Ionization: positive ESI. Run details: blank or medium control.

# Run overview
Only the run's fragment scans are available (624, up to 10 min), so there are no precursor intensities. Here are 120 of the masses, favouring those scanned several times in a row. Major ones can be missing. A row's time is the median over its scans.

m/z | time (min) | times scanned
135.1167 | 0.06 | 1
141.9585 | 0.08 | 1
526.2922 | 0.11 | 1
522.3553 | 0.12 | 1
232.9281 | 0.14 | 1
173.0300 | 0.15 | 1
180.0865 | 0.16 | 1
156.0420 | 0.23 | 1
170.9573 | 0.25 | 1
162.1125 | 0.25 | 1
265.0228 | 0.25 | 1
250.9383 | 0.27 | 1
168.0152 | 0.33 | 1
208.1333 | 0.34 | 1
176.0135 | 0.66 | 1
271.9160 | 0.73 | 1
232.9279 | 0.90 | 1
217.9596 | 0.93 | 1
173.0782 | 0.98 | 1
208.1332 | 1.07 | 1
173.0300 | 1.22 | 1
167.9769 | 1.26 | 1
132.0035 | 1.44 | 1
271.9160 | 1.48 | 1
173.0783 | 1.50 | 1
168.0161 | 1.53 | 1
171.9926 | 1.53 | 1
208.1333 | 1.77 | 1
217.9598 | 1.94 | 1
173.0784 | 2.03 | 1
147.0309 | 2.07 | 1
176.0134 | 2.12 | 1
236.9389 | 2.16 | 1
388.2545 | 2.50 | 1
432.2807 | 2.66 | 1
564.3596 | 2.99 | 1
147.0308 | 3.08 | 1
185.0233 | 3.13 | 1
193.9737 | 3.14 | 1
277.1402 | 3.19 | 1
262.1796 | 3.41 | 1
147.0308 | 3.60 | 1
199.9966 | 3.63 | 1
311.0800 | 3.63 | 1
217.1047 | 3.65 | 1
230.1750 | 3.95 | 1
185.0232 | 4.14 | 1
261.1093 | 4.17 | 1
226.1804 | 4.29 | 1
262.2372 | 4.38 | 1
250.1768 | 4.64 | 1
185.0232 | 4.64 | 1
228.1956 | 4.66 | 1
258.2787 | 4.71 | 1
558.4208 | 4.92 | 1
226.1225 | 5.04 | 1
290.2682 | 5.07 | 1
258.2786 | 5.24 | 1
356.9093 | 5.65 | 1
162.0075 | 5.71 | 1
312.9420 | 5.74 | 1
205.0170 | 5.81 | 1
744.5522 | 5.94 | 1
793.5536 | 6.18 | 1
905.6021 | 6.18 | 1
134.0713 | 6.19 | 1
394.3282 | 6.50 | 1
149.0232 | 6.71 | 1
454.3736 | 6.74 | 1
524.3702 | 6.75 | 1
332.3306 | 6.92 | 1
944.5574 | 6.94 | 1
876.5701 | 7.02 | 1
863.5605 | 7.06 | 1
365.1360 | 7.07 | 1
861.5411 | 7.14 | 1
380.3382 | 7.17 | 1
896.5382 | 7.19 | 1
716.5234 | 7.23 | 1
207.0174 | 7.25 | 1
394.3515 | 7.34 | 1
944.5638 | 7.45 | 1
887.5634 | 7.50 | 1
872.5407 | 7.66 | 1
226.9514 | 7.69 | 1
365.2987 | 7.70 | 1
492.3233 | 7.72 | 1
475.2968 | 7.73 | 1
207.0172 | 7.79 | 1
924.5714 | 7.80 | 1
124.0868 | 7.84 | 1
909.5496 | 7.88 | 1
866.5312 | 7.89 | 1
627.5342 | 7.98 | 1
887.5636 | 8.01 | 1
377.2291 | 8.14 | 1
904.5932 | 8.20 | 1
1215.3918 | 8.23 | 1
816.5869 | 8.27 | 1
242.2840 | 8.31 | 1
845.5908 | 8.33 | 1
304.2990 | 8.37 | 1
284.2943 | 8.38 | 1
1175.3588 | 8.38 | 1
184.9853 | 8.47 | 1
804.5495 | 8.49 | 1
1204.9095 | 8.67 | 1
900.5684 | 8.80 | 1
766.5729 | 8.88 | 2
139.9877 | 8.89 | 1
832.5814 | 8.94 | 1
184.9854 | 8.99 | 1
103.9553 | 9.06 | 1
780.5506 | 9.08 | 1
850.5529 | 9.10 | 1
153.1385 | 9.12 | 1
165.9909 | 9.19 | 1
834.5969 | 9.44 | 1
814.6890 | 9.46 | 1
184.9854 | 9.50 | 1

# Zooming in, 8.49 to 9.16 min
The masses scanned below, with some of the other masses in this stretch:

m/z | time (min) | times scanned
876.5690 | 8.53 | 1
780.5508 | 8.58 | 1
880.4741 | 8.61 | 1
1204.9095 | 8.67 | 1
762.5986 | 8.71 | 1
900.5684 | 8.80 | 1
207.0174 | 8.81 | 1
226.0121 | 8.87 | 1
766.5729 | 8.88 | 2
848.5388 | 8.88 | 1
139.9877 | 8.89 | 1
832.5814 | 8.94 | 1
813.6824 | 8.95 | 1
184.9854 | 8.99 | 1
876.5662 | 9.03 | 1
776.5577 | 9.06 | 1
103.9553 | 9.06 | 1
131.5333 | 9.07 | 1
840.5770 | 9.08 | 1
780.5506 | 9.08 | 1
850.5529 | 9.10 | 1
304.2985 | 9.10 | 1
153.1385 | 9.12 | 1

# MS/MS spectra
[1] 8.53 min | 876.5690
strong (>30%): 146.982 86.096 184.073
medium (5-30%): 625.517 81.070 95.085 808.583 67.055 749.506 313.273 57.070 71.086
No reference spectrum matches. No formula scored well.

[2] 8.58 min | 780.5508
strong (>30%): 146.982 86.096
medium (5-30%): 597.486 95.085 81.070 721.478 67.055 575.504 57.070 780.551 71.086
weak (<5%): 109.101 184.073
Ion C42H80NNaO8P+, likely [M+Na]+ of C42H80NO8P; structure open. Likely class: Glycerophospholipids.
Annotated peaks:
- m/z 780.551 C42H80NNaO8P+ precursor
- m/z 721.478 C39H71NaO8P+ (C3H9N lost)
- m/z 146.982 C2H5NaO4P+
- m/z 109.101 C8H13+
- m/z 95.085 C7H11+
- m/z 86.096 C5H12N+
- m/z 81.070 C6H9+
- m/z 71.086 C5H11+
- m/z 67.055 C5H7+
- m/z 57.070 C4H9+

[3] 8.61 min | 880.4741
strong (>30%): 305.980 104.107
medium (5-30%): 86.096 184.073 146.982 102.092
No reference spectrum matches. No formula scored well.

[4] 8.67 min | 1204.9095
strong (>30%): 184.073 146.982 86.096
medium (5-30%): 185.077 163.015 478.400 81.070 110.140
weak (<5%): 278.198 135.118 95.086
Probably LPC 23:0, C31H64NO7P, as [2M+NH4]+. This ion alone may not settle the call.
Annotated peaks:
- m/z 95.086 C7H11+
- m/z 86.096 C5H12N+
- m/z 81.070 C6H9+

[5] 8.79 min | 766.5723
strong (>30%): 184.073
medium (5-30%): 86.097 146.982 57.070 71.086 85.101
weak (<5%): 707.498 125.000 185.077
Tentative composition C44H81NO7P+. Likely class: Glycerophospholipids.
Annotated peaks:
- m/z 707.498 C41H72O7P+ (C3H9N lost)
- m/z 184.073 C5H15NO4P+
- m/z 125.000 C2H6O4P+
- m/z 86.097 C5H12N+
- m/z 85.101 C6H13+
- m/z 71.086 C5H11+
- m/z 57.070 C4H9+

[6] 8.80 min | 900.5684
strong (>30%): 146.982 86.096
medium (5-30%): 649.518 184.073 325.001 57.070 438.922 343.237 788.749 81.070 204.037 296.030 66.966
Tentative composition C49H84NNaO10P+. This ion alone may not settle the call.
Annotated peaks:
- m/z 146.982 C2H5NaO4P+
- m/z 86.096 C5H12N+
- m/z 81.070 C6H9+
- m/z 57.070 C4H9+

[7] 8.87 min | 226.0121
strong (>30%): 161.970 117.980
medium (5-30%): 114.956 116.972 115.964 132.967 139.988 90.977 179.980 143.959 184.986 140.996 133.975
Reads as inorganic or metal-containing ion.

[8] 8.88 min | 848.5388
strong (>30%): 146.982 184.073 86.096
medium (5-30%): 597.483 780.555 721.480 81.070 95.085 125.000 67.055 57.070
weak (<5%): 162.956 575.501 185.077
Composition C45H80NNaO10P+; not identified further. This ion alone may not settle the call.
Annotated peaks:
- m/z 146.982 C2H5NaO4P+
- m/z 95.085 C7H11+
- m/z 86.096 C5H12N+
- m/z 81.070 C6H9+
- m/z 67.055 C5H7+
- m/z 57.070 C4H9+

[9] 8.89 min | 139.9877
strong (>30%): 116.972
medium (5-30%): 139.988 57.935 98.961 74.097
Reads as inorganic or metal-containing ion.

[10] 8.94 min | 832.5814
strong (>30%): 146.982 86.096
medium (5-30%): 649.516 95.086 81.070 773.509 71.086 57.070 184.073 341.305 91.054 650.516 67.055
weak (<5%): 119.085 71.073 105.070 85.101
Ion C46H84NNaO8P+, likely [M+Na]+ of C46H84NO8P; structure open.
Annotated peaks:
- m/z 773.509 C43H75NaO8P+ (C3H9N lost)
- m/z 341.305 C21H41O3+
- m/z 146.982 C2H5NaO4P+
- m/z 119.085 C9H11+
- m/z 105.070 C8H9+
- m/z 95.086 C7H11+
- m/z 91.054 C7H7+
- m/z 86.096 C5H12N+
- m/z 85.101 C6H13+
- m/z 81.070 C6H9+
- m/z 71.086 C5H11+
- m/z 67.055 C5H7+
- m/z 57.070 C4H9+

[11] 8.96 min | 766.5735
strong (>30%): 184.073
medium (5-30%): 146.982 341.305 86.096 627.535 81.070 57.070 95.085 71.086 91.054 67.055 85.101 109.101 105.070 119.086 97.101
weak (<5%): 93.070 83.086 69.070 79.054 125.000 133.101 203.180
Tentative composition C44H81NO7P+. Likely class: Glycerophospholipids.
Annotated peaks:
- m/z 627.535 C41H71O4+
- m/z 341.305 C21H41O3+
- m/z 203.180 C15H23+
- m/z 184.073 C5H15NO4P+
- m/z 133.101 C10H13+
- m/z 125.000 C2H6O4P+
- m/z 119.086 C9H11+
- m/z 109.101 C8H13+
- m/z 105.070 C8H9+
- m/z 97.101 C7H13+
- m/z 95.085 C7H11+
- m/z 93.070 C7H9+
- m/z 91.054 C7H7+
- m/z 86.096 C5H12N+
- m/z 85.101 C6H13+
- m/z 83.086 C6H11+
- m/z 81.070 C6H9+
- m/z 79.054 C6H7+
- m/z 71.086 C5H11+
- m/z 69.070 C5H9+
- m/z 67.055 C5H7+
- m/z 57.070 C4H9+

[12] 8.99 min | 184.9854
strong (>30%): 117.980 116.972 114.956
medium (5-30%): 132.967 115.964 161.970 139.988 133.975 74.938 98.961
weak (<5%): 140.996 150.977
Reads as inorganic or metal-containing ion.

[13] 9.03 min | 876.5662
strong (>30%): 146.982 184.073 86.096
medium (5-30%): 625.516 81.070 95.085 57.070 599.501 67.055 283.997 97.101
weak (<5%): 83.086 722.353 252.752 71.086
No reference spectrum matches. No formula scored well.

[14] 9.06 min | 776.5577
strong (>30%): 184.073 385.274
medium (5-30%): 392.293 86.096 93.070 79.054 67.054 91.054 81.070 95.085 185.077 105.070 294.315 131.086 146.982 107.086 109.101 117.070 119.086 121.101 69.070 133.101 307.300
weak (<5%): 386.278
Tentative composition C45H79NO7P+. Likely class: Glycerophospholipids.
Annotated peaks:
- m/z 307.300 C21H39O+
- m/z 294.315 C20H40N+
- m/z 184.073 C5H15NO4P+
- m/z 133.101 C10H13+
- m/z 131.086 C10H11+
- m/z 121.101 C9H13+
- m/z 119.086 C9H11+
- m/z 117.070 C9H9+
- m/z 109.101 C8H13+
- m/z 107.086 C8H11+
- m/z 105.070 C8H9+
- m/z 95.085 C7H11+
- m/z 93.070 C7H9+
- m/z 91.054 C7H7+
- m/z 86.096 C5H12N+
- m/z 81.070 C6H9+
- m/z 79.054 C6H7+
- m/z 69.070 C5H9+
- m/z 67.054 C5H7+

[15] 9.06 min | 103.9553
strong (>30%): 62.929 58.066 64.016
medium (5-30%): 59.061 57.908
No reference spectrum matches. No formula scored well.

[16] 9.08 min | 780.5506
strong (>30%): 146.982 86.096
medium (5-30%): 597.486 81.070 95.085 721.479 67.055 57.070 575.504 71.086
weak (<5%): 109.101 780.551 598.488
Ion C42H80NNaO8P+, likely [M+Na]+ of C42H80NO8P; structure open. Likely class: Glycerophospholipids.
Annotated peaks:
- m/z 780.551 C42H80NNaO8P+ precursor
- m/z 721.479 C39H71NaO8P+ (C3H9N lost)
- m/z 146.982 C2H5NaO4P+
- m/z 109.101 C8H13+
- m/z 95.085 C7H11+
- m/z 86.096 C5H12N+
- m/z 81.070 C6H9+
- m/z 71.086 C5H11+
- m/z 67.055 C5H7+
- m/z 57.070 C4H9+

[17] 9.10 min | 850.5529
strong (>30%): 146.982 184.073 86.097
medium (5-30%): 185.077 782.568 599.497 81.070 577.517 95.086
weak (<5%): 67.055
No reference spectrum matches. No formula scored well.

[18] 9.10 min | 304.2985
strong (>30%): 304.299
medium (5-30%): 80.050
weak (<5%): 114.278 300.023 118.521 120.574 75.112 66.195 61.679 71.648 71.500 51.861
Composition C21H38N+; not identified further. A better scan would help confirm this.

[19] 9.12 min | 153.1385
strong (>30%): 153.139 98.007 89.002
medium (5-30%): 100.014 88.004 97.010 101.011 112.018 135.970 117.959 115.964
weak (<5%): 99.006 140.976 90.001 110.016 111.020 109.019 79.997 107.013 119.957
Tentative composition C9H17N2+. This ion alone may not settle the call. Some main peaks are unassigned, so the spectrum may be mixed.

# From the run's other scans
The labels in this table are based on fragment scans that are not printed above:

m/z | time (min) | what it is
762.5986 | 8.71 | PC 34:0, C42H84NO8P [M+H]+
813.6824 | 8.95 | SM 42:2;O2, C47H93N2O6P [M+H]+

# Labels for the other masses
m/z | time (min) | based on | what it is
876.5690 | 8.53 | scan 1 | unknown
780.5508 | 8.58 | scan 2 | probably C42H80NO8P [M+Na]+
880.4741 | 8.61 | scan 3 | unknown
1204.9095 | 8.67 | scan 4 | likely LPC 23:0, C31H64NO7P [2M+NH4]+
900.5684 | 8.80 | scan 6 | tentatively C49H84NNaO10P+
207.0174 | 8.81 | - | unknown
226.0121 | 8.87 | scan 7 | probably an inorganic or metal-containing ion
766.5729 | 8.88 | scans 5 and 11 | tentatively C44H81NO7P+
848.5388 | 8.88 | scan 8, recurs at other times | probably C45H80NNaO10P+ (perhaps background, or a peak's tail)
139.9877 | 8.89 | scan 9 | probably an inorganic or metal-containing ion
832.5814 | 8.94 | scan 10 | probably C46H84NO8P [M+Na]+
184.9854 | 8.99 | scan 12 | probably an inorganic or metal-containing ion
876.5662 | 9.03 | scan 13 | unknown
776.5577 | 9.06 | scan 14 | tentatively C45H79NO7P+
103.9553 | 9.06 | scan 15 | unknown
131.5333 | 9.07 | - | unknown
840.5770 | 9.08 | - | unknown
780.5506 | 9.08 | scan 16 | probably C42H80NO8P [M+Na]+
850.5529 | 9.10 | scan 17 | unknown
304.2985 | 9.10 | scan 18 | probably C21H38N+
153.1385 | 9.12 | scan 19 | tentatively C9H17N2+ (the spectrum may be mixed)